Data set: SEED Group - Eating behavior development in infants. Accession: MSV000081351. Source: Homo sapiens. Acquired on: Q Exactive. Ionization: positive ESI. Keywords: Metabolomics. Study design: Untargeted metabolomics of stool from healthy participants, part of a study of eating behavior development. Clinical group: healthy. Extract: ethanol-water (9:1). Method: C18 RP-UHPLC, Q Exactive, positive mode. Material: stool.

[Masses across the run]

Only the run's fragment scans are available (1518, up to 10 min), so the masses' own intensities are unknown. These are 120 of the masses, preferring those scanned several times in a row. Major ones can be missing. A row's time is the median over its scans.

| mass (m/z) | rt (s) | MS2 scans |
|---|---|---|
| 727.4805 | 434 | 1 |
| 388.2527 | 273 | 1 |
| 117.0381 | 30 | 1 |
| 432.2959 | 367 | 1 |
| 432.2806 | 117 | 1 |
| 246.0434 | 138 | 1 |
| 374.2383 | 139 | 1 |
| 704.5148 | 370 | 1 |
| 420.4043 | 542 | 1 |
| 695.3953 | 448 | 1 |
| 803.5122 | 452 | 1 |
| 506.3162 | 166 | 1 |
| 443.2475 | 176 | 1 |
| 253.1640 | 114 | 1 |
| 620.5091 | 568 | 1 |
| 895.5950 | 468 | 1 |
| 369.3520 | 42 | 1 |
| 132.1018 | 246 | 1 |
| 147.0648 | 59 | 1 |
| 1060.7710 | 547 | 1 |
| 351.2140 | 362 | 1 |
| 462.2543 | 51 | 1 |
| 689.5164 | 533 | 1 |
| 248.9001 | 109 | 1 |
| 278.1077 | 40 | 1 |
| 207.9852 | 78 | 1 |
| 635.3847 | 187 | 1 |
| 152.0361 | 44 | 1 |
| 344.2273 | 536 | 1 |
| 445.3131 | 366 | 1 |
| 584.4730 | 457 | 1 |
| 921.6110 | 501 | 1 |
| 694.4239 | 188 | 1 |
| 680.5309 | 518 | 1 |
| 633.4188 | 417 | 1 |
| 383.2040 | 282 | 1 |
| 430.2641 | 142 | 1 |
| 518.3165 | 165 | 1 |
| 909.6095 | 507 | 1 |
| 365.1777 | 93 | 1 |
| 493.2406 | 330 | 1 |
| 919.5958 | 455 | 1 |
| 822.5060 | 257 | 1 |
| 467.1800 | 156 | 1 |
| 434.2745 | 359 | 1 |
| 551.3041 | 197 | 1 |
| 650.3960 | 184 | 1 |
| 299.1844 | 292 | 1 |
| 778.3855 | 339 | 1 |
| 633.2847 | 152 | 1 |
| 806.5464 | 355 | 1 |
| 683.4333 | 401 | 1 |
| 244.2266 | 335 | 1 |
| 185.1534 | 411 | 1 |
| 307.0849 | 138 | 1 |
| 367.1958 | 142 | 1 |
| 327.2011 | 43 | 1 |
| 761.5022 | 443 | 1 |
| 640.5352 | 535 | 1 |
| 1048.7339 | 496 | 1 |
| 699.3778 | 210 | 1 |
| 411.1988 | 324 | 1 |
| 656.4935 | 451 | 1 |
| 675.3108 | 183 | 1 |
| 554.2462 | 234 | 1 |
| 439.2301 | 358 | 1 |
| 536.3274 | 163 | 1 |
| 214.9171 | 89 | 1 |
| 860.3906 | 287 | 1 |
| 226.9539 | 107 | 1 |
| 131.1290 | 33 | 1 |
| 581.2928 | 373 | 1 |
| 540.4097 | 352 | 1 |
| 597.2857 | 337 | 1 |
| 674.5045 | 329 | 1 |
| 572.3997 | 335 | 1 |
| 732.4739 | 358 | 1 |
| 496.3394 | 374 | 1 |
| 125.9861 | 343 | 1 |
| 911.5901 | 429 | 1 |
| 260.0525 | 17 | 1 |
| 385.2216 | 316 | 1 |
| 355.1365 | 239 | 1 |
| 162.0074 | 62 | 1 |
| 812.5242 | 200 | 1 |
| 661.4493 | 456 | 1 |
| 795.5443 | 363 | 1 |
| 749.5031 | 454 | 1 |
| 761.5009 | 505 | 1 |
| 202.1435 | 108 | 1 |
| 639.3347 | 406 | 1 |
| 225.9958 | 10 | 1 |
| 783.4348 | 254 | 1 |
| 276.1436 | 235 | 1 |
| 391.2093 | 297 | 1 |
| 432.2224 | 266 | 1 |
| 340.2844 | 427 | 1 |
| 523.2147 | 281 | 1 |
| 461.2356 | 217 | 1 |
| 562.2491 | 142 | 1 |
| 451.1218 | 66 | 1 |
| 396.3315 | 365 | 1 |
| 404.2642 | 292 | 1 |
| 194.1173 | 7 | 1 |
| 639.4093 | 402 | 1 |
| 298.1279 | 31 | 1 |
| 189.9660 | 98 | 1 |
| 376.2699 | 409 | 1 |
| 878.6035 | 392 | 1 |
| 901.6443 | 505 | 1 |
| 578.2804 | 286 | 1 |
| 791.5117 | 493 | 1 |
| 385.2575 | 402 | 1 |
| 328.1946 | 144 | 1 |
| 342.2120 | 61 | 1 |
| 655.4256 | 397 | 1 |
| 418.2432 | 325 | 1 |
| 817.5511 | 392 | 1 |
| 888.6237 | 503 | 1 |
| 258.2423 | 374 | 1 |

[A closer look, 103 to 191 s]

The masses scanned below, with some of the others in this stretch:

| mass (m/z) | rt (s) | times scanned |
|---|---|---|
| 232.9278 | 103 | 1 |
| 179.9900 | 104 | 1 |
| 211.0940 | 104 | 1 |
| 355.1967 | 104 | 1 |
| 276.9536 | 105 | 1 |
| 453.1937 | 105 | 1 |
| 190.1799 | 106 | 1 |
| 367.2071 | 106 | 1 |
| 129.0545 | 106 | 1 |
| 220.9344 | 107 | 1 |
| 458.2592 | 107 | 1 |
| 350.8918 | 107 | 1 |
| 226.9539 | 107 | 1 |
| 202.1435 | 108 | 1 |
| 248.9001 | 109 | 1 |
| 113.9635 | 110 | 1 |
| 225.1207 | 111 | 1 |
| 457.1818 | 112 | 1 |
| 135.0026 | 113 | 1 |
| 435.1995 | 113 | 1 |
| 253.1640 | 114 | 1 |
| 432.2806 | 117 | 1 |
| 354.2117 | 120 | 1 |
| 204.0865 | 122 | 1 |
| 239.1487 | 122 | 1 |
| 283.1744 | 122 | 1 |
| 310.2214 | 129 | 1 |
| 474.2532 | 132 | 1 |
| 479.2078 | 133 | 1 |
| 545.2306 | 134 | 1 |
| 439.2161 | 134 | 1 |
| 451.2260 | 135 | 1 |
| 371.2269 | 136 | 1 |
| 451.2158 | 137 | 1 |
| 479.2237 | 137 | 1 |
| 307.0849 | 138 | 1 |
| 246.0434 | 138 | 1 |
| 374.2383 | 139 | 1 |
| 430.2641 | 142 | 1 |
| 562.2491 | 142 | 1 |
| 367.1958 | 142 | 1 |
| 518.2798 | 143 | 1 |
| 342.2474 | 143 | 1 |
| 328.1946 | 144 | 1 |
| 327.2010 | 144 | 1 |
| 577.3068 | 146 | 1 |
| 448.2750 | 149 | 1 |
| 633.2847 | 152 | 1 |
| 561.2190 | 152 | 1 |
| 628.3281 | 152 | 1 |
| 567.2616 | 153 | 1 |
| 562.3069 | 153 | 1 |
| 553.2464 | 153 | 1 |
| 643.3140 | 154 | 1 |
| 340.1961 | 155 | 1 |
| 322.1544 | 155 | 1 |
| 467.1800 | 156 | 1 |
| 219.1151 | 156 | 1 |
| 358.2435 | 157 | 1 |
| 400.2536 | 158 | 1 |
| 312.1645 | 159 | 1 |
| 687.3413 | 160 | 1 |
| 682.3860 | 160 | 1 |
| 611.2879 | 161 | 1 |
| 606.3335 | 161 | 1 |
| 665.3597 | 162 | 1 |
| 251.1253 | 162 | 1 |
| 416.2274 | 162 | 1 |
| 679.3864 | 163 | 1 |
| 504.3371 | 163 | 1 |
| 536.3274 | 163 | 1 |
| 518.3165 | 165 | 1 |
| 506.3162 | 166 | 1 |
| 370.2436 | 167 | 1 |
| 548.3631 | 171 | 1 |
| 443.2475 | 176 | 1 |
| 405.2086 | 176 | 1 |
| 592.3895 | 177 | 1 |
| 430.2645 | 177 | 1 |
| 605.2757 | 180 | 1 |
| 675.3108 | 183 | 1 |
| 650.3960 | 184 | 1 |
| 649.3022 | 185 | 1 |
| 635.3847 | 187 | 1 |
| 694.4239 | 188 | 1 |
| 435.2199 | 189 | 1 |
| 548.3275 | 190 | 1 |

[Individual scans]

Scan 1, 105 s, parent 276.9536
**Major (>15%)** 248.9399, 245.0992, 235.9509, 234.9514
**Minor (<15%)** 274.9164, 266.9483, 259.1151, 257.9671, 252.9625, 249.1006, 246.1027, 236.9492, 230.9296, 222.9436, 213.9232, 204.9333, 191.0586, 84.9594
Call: Likely inorganic or metal-containing ion. Confidence 0.80.

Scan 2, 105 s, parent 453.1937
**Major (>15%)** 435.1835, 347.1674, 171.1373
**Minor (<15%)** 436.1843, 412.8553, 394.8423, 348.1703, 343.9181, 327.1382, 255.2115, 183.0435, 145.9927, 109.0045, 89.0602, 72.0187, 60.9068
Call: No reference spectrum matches. Formula candidates: C26H30ClN2O3+ 0.14. Losses from the precursor: H2O to 435.1835.

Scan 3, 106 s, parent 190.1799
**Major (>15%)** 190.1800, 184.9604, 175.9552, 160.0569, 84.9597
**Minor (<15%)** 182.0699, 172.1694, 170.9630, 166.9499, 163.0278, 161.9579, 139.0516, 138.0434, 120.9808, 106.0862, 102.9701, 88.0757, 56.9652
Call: Ion C10H24NO2+, likely [M+NH4]+ of C10H20O2; structure open. Some main peaks are unassigned, so the spectrum may be mixed.

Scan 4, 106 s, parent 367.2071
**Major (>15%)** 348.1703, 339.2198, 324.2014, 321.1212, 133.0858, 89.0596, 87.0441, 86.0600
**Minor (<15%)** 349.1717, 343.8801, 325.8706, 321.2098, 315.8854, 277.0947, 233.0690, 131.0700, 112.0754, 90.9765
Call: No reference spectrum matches. Formula candidates: C15H31N2O8+ 0.15. Losses from the precursor: HNCO to 324.2014. Low-mass fragments fit 131.0700 C6H11O3+, 89.0596 C4H9O2+, 87.0441 C4H7O2+, 86.0600 C4H8NO+. Often a marker: 89.0596 (polyethylene glycol unit); isomers are possible.

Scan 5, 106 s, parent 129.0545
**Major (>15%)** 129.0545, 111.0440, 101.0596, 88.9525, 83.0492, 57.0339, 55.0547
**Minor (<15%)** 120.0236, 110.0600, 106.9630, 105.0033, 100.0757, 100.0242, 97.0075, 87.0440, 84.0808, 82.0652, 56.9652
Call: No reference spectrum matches. Formula: undetermined. Losses from the precursor: H2O to 111.0440, CO to 101.0596, CH2O2 to 83.0492, C2H2O3 to 55.0547. Low-mass fragments fit 111.0440 C6H7O2+, 101.0596 C5H9O2+, 87.0440 C4H7O2+, 83.0492 C5H7O+, 57.0339 C3H5O+, 55.0547 C4H7+.

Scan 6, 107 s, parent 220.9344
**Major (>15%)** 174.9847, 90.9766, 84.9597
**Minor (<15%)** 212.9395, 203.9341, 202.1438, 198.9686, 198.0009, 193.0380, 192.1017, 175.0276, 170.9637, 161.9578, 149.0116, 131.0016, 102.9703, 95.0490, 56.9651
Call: Likely inorganic or metal-containing ion. Confidence 0.80.

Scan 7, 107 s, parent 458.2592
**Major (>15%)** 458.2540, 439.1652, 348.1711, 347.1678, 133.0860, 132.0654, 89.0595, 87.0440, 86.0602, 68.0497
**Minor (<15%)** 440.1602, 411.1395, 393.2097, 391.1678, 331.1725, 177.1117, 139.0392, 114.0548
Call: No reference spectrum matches. Formula: undetermined. Low-mass fragments fit 139.0392 C7H7O3+, 132.0654 C5H10NO3+, 114.0548 C5H8NO2+, 89.0595 C4H9O2+, 87.0440 C4H7O2+, 86.0602 C4H8NO+, 68.0497 C4H6N+. Often a marker: 89.0595 (polyethylene glycol unit); isomers are possible.

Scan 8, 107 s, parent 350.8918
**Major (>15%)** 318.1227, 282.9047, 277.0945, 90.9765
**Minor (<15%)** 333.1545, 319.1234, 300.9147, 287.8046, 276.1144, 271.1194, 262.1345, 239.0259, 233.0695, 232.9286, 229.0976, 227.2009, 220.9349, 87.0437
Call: Likely inorganic or metal-containing ion. A better scan would help confirm this. Confidence 0.78.

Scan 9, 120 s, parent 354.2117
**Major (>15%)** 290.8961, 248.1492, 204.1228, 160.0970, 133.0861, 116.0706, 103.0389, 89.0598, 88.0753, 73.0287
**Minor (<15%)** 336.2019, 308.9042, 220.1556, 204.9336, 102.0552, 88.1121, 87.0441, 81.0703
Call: The ion is C15H32NO8+. Confidence 0.97. Class: Carboxylic acids and derivatives.
Fragment ions: 73.0287 = C3H5O2+; 81.0703 = C6H9+; 87.0441 = C4H7O2+; 88.0753 = C4H10NO+; 88.1121 = C5H14N+; 89.0598 = C4H9O2+; 102.0552 = C4H8NO2+; 103.0389 = C4H7O3+; 116.0706 = C5H10NO2+; 160.0970 = C7H14NO3+; 204.1228 = C9H18NO4+; 248.1492 = C11H22NO5+; 336.2019 = C15H30NO7+ (H2O lost)

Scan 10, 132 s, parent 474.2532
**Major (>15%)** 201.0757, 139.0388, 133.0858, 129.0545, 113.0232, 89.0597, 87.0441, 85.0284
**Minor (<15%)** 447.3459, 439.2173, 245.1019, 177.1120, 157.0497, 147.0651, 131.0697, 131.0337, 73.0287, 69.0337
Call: Ion C19H40NO12+, likely [M+NH4]+ of C19H36O12; structure open. Confidence 0.97.
Fragment ions: 69.0337 = C4H5O+; 73.0287 = C3H5O2+; 85.0284 = C4H5O2+; 87.0441 = C4H7O2+; 89.0597 = C4H9O2+; 113.0232 = C5H5O3+; 129.0545 = C6H9O3+; 131.0337 = C5H7O4+; 131.0697 = C6H11O3+; 139.0388 = C7H7O3+; 147.0651 = C6H11O4+; 157.0497 = C7H9O4+; 177.1120 = C8H17O4+; 201.0757 = C9H13O5+; 245.1019 = C11H17O6+; 439.2173 = C19H35O11+ (H2O + NH3 lost)

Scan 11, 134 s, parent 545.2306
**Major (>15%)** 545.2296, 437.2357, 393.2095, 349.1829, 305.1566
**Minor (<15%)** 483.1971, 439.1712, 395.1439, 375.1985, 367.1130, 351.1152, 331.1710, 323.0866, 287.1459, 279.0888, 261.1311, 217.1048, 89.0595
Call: Best ion formula, uncertain: C23H34N6NaO8+. This ion alone may not settle the call. Confidence 0.54.
Fragment ions: 89.0595 = C4H9O2+; 351.1152 = C14H20N2NaO7+; 545.2296 = C23H34N6NaO8+ precursor

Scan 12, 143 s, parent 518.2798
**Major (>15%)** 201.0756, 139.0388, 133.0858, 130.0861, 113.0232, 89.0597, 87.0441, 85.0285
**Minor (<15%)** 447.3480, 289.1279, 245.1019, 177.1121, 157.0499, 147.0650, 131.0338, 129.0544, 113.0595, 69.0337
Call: Ion C21H44NO13+, likely [M+NH4]+ of C21H40O13; structure open. Confidence 0.96.
Fragment ions: 69.0337 = C4H5O+; 85.0285 = C4H5O2+; 87.0441 = C4H7O2+; 89.0597 = C4H9O2+; 113.0232 = C5H5O3+; 113.0595 = C6H9O2+; 129.0544 = C6H9O3+; 131.0338 = C5H7O4+; 139.0388 = C7H7O3+; 147.0650 = C6H11O4+; 157.0499 = C7H9O4+; 177.1121 = C8H17O4+; 201.0756 = C9H13O5+; 245.1019 = C11H17O6+

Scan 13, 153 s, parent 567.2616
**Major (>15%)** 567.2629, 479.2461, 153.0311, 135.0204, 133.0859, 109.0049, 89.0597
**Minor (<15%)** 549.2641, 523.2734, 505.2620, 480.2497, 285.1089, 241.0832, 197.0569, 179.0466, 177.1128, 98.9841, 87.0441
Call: Best ion formula, uncertain: C23H44NaO14+. This ion alone may not settle the call. Confidence 0.55.
Fragment ions: 87.0441 = C4H7O2+; 89.0597 = C4H9O2+; 479.2461 = C20H40NaO11+ (C3H4O3 lost); 523.2734 = C22H44NaO12+ (CO2 lost); 567.2629 = C23H44NaO14+ precursor

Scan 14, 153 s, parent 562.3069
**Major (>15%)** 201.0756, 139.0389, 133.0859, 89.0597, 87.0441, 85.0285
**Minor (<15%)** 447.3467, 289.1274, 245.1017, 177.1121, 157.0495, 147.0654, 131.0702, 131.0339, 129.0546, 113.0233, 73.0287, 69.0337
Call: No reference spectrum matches. Formula candidates: C23H48NO14+ 0.42. Low-mass fragments fit 139.0389 C7H7O3+, 131.0339 C5H7O4+, 129.0546 C6H9O3+, 113.0233 C5H5O3+, 89.0597 C4H9O2+, 87.0441 C4H7O2+, 85.0285 C4H5O2+, 69.0337 C4H5O+. Often a marker: 89.0597 (polyethylene glycol unit); isomers are possible.

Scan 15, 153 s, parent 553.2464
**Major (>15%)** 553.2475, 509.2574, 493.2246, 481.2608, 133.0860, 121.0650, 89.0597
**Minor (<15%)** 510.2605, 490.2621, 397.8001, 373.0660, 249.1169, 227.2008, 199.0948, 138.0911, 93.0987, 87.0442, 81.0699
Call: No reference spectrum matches. Formula: undetermined. Losses from the precursor: CO2 to 509.2574, C2H4O2 to 493.2246. Low-mass fragments fit 138.0911 C8H12NO+, 121.0650 C8H9O+, 89.0597 C4H9O2+, 87.0442 C4H7O2+, 81.0699 C6H9+. Often a marker: 89.0597 (polyethylene glycol unit); isomers are possible.

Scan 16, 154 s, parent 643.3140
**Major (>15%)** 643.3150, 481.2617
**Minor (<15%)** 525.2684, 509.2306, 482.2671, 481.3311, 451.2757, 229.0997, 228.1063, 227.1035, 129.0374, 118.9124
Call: Best ion formula, uncertain: C26H52NaO16+. Confidence 0.50.
Fragment ions: 481.2617 = C20H42NaO11+; 643.3150 = C26H52NaO16+ precursor
Ranked candidates for C26H52O16 [M+Na]+: OCCOCCOCCOCCOCCOCCOCCOCCOCCOCCOC1OC(CO)C(O)C(O)C1O (in silico) 0.14; not listed 0.86

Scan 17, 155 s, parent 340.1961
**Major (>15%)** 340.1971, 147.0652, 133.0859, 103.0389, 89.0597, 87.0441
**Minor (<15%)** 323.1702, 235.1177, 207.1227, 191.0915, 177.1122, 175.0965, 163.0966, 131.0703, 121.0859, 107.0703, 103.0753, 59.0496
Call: Tentatively 1,4,7,10,13,16,19-heptaoxacyclohenicosan-2-one, O=C1COCCOCCOCCOCCOCCOCCO1 (C14H26O8, [M+NH4]+). Confidence 0.64.
Fragment ions: 59.0496 = C3H7O+; 87.0441 = C4H7O2+; 89.0597 = C4H9O2+; 103.0389 = C4H7O3+; 103.0753 = C5H11O2+; 121.0859 = C5H13O3+; 131.0703 = C6H11O3+; 147.0652 = C6H11O4+; 175.0965 = C8H15O4+; 177.1122 = C8H17O4+; 191.0915 = C8H15O5+; 207.1227 = C9H19O5+; 235.1177 = C10H19O6+; 323.1702 = C14H27O8+ (NH3 lost); 340.1971 = C14H30NO8+ precursor
Ranked candidates for C14H26O8 [M+NH4]+: 1,4,7,10,13,16,19-heptaoxacyclohenicosan-2-one, O=C1COCCOCCOCCOCCOCCOCCO1 0.64; not listed 0.36

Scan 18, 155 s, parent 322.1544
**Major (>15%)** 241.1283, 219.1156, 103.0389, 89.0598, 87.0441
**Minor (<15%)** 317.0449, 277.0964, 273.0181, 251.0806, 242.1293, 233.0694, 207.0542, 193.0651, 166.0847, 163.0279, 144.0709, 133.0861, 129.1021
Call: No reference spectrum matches. Formula: undetermined. Losses from the precursor: C2H7N to 277.0964. Low-mass fragments fit 129.1021 C6H13N2O+, 103.0389 C4H7O3+, 89.0598 C4H9O2+, 87.0441 C4H7O2+. Often a marker: 89.0598 (polyethylene glycol unit); isomers are possible.

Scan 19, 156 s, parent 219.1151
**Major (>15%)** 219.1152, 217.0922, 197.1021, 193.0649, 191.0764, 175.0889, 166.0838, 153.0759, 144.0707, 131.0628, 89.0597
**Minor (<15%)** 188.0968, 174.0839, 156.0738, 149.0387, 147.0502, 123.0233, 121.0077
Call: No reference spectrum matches. Formula: undetermined. Low-mass fragments fit 89.0597 C4H9O2+. Often a marker: 89.0597 (polyethylene glycol unit); isomers are possible.

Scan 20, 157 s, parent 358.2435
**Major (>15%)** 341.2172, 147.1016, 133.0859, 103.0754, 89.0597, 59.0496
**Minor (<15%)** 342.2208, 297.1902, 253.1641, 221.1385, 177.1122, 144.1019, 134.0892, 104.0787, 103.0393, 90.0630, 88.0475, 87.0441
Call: [M+NH4]+ of C15H32O8, probably COCCOCCOCCOCCOCCOCCOCCO. Confidence 0.79. Class: Organooxygen compounds.
Fragment ions: 59.0496 = C3H7O+; 87.0441 = C4H7O2+; 89.0597 = C4H9O2+; 103.0754 = C5H11O2+ (piece *CCOCCOC); 147.1016 = C7H15O3+ (piece *CCOCCOCCOC); 177.1122 = C8H17O4+; 341.2172 = C15H33O8+ (NH3 lost)
Ranked candidates for C15H32O8 [M+NH4]+: COCCOCCOCCOCCOCCOCCOCCO 0.79; not listed 0.21

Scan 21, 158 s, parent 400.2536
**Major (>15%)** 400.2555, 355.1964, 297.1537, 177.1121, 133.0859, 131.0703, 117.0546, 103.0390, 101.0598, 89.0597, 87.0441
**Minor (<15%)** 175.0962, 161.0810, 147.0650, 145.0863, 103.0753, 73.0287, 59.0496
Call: Ion C17H38NO9+, likely [M+NH4]+ of C17H34O9; structure open. Confidence 0.82.
Fragment ions: 59.0496 = C3H7O+; 73.0287 = C3H5O2+; 87.0441 = C4H7O2+; 89.0597 = C4H9O2+; 101.0598 = C5H9O2+; 103.0390 = C4H7O3+; 103.0753 = C5H11O2+; 117.0546 = C5H9O3+; 131.0703 = C6H11O3+; 145.0863 = C7H13O3+; 147.0650 = C6H11O4+; 161.0810 = C7H13O4+; 175.0962 = C8H15O4+; 177.1121 = C8H17O4+; 297.1537 = C12H25O8+; 355.1964 = C15H31O9+ (C2H7N lost); 400.2555 = C17H38NO9+ precursor

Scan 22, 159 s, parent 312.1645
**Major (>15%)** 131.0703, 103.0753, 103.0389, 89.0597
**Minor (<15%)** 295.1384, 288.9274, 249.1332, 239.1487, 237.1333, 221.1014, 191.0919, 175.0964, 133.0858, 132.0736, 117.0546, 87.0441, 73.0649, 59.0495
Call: Ion C12H26NO8+, likely [M+NH4]+ of C12H22O8; structure open. Confidence 0.95. Class: Carboxylic acids and derivatives.
Fragment ions: 59.0495 = C3H7O+; 87.0441 = C4H7O2+; 89.0597 = C4H9O2+; 103.0389 = C4H7O3+; 103.0753 = C5H11O2+; 131.0703 = C6H11O3+; 175.0964 = C8H15O4+; 237.1333 = C10H21O6+ (C2H5NO2 lost)

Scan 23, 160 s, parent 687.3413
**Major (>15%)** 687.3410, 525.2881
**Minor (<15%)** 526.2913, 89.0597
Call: Ion C28H56NaO17+, likely [M+Na]+ of C28H56O17; structure open. Confidence 0.78.
Fragment ions: 525.2881 = C22H46NaO12+; 687.3410 = C28H56NaO17+ precursor
Ranked candidates for C28H56O17 [M+Na]+: OCCOCCOCCOCCOCCOCCOCCOCCOCCOCCOCCOC1OC(CO)C(O)C(O)C1O (in silico) 0.18; not listed 0.82

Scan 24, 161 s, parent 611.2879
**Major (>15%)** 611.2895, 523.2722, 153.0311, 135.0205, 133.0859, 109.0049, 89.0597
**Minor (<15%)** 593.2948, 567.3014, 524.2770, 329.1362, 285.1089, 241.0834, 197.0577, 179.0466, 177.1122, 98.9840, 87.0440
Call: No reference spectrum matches. Formula: undetermined. Low-mass fragments fit 89.0597 C4H9O2+, 87.0440 C4H7O2+. Often a marker: 89.0597 (polyethylene glycol unit); isomers are possible.

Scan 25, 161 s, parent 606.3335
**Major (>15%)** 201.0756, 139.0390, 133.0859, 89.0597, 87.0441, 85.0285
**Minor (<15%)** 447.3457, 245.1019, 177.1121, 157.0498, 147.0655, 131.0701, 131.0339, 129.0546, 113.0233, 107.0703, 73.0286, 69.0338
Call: Best ion formula, uncertain: C25H52NO15+. Confidence 0.69.
Fragment ions: 69.0338 = C4H5O+; 85.0285 = C4H5O2+; 87.0441 = C4H7O2+; 89.0597 = C4H9O2+; 113.0233 = C5H5O3+; 129.0546 = C6H9O3+; 131.0339 = C5H7O4+; 131.0701 = C6H11O3+; 139.0390 = C7H7O3+; 147.0655 = C6H11O4+; 157.0498 = C7H9O4+; 177.1121 = C8H17O4+; 201.0756 = C9H13O5+; 245.1019 = C11H17O6+

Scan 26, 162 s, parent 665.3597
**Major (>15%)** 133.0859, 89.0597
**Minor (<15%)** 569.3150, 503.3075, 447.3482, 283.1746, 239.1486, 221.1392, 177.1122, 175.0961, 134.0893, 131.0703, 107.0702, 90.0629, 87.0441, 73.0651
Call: Elutes with scan 23, and together they fit one molecule, C28H56O17, as [M+Na]+ there and [M+H]+ here. That would make the ion C28H57O17+.
Fragment ions: 87.0441 = C4H7O2+; 89.0597 = C4H9O2+; 177.1122 = C8H17O4+
Ranked candidates for C28H56O17 [M+H]+: OCCOCCOCCOCCOCCOCCOCCOCCOCCOCCOCCOC1OC(CO)C(O)C(O)C1O (in silico) 0.15; not listed 0.85

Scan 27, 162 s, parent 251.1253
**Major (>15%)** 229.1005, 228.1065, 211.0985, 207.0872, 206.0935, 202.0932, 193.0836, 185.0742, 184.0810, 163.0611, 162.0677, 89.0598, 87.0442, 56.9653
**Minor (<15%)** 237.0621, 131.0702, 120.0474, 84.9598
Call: Best ion formula, uncertain: C12H20NaO4+. A better scan would help confirm this.

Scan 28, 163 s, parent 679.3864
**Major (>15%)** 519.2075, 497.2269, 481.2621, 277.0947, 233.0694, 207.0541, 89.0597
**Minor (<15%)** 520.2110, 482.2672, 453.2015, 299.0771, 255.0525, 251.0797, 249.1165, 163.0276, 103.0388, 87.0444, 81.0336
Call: Best ion formula, uncertain: C28H59N2O16+. A better scan would help confirm this.

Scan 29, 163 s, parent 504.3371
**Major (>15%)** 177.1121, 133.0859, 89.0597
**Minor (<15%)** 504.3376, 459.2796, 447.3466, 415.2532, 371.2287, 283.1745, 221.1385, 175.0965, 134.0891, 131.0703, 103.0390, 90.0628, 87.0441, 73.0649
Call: Tentatively CCOCCOCCOCCOCCOCCOCCOCCOCCOCCOCCO (C22H46O11, [M+NH4]+). Confidence 0.64. Class: Organooxygen compounds.
Fragment ions: 87.0441 = C4H7O2+; 89.0597 = C4H9O2+; 177.1121 = C8H17O4+; 459.2796 = C20H43O11+ (C2H7N lost); 504.3376 = C22H50NO11+ precursor
Ranked candidates for C22H46O11 [M+NH4]+: CCOCCOCCOCCOCCOCCOCCOCCOCCOCCOCCO 0.64; OCCOCCOCCOCCOCCCCOCCOCCOCCOCCOCCO 0.03; not listed 0.33

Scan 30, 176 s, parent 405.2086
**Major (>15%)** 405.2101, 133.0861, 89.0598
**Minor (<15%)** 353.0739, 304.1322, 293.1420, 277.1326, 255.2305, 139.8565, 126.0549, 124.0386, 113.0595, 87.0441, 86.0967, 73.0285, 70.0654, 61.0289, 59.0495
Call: Ion C17H34NaO9+, likely [M+Na]+ of C17H34O9; structure open. This ion alone may not settle the call. Confidence 0.91.
Fragment ions: 59.0495 = C3H7O+; 61.0289 = C2H5O2+; 73.0285 = C3H5O2+; 87.0441 = C4H7O2+; 89.0598 = C4H9O2+; 113.0595 = C6H9O2+; 405.2101 = C17H34NaO9+ precursor

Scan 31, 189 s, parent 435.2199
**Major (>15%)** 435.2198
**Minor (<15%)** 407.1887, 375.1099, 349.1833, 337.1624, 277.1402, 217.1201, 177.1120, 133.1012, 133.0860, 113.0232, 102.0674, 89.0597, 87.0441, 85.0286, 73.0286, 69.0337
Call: Ion C18H36NaO10+, likely [M+Na]+ of C18H36O10; structure open. Confidence 0.95.
Fragment ions: 69.0337 = C4H5O+; 73.0286 = C3H5O2+; 85.0286 = C4H5O2+; 87.0441 = C4H7O2+; 89.0597 = C4H9O2+; 113.0232 = C5H5O3+; 177.1120 = C8H17O4+; 349.1833 = C14H30NaO8+ (C4H6O2 lost); 407.1887 = C16H32NaO10+ (C2H4 lost); 435.2198 = C18H36NaO10+ precursor
Ranked candidates for C18H36O10 [M+Na]+: CCOC(=O)COCCOCCOCCOCCOCCOCCOCCO 0.40; COC(=O)CCOCCOCCOCCOCCOCCOCCOCCO 0.16; not listed 0.44

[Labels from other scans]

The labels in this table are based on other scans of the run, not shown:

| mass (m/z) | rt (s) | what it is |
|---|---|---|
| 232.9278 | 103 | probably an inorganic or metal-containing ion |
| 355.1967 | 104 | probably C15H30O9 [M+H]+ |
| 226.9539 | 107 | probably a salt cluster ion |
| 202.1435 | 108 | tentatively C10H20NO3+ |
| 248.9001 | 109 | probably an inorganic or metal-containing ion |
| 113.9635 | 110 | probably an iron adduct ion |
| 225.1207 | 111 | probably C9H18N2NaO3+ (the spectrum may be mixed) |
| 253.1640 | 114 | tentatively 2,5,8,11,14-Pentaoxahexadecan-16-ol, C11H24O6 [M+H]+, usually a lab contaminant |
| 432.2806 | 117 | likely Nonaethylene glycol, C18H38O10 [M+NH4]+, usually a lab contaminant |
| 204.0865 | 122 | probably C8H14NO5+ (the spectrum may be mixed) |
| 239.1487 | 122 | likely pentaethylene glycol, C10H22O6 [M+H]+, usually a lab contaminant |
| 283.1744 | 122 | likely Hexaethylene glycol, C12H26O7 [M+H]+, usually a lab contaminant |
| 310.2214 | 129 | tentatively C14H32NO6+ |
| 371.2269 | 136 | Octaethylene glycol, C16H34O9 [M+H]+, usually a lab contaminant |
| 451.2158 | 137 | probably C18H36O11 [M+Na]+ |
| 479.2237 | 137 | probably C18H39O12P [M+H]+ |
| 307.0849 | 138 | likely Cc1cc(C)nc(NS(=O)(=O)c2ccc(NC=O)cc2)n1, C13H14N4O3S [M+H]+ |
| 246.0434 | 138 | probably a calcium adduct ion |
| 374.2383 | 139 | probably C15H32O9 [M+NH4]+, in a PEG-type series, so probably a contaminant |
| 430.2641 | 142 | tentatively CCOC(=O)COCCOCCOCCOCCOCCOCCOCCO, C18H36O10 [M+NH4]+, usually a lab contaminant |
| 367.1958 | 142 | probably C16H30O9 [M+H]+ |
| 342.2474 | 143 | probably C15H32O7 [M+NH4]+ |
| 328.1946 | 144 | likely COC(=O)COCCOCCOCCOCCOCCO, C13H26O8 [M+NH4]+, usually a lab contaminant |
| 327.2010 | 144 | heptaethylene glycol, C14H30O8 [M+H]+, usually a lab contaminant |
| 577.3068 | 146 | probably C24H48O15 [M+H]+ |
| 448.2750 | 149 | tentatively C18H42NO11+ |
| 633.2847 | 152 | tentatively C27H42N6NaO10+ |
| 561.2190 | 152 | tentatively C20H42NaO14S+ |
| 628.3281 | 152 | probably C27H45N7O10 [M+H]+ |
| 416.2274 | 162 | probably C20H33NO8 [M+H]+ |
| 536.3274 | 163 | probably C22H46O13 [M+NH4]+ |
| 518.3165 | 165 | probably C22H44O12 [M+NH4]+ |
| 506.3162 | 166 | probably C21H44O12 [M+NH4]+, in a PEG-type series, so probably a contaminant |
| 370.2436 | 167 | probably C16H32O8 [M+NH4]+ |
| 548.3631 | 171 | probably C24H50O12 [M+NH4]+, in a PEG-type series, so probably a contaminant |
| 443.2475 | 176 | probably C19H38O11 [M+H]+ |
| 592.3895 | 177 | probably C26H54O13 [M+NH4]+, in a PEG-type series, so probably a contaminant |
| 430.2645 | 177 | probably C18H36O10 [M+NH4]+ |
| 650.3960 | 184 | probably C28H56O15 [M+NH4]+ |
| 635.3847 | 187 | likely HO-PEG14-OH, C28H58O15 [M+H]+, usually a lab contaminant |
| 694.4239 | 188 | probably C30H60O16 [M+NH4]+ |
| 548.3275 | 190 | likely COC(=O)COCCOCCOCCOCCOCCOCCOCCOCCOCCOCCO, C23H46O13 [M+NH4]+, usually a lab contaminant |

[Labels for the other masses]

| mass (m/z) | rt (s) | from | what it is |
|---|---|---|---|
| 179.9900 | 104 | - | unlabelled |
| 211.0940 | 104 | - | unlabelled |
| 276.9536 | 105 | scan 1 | probably an inorganic or metal-containing ion |
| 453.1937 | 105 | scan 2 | unlabelled |
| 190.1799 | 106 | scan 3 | probably C10H20O2 [M+NH4]+ (the spectrum may be mixed) |
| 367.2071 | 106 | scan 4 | unlabelled |
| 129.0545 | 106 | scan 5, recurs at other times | unlabelled (perhaps background, or a peak's tail) |
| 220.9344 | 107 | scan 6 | probably an inorganic or metal-containing ion |
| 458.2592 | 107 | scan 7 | unlabelled |
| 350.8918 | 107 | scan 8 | probably an inorganic or metal-containing ion |
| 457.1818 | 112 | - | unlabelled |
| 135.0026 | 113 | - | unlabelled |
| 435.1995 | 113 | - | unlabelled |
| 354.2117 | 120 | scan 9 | C15H32NO8+ |
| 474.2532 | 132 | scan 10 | probably C19H36O12 [M+NH4]+ |
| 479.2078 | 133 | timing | probably [M+Na]+ of the molecule that gives 474.2532 (C19H36O12) |
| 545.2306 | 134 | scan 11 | tentatively C23H34N6NaO8+ |
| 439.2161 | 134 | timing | probably [M+H-H2O]+ of the molecule that gives 474.2532 (C19H36O12) |
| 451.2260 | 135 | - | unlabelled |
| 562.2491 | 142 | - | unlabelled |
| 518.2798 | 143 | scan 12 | probably C21H40O13 [M+NH4]+ |
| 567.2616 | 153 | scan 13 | tentatively C23H44NaO14+ |
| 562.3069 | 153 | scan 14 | unlabelled |
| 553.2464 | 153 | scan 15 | unlabelled |
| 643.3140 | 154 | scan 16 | tentatively C26H52NaO16+ |
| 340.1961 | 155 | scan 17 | tentatively 1,4,7,10,13,16,19-heptaoxacyclohenicosan-2-one, C14H26O8 [M+NH4]+, usually a lab contaminant |
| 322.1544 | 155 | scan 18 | unlabelled |
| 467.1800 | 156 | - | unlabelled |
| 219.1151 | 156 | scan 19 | unlabelled |
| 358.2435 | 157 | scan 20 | likely COCCOCCOCCOCCOCCOCCOCCO, C15H32O8 [M+NH4]+, usually a lab contaminant |
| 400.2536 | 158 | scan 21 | probably C17H34O9 [M+NH4]+, in a PEG-type series, so probably a contaminant |
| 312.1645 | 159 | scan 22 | probably C12H22O8 [M+NH4]+ |
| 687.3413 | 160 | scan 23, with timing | probably [M+Na]+ of the molecule that gives 665.3597 (C28H56O17) |
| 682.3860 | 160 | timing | probably [M+NH4]+ of the molecule that gives 665.3597 (C28H56O17) |
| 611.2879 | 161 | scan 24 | unlabelled |
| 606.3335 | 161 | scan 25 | tentatively C25H52NO15+ |
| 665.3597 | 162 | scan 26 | probably C28H56O17 [M+H]+ |
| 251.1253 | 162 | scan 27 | tentatively C12H20NaO4+ |
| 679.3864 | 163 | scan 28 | tentatively C28H59N2O16+ |
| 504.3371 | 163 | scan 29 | tentatively CCOCCOCCOCCOCCOCCOCCOCCOCCOCCOCCO, C22H46O11 [M+NH4]+, usually a lab contaminant |
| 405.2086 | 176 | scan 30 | probably C17H34O9 [M+Na]+ |
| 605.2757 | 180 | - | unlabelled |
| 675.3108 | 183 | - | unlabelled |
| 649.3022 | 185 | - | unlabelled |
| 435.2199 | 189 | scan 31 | probably C18H36O10 [M+Na]+ |

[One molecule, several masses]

- At 132 s, 3 masses probably come from one molecule, C19H36O12: 474.2532 [M+NH4]+, 479.2078 [M+Na]+ and 439.2161 [M+H-H2O]+.
- At 162 s, 3 masses probably come from one molecule, C28H56O17: 665.3597 [M+H]+, 687.3413 [M+Na]+ and 682.3860 [M+NH4]+.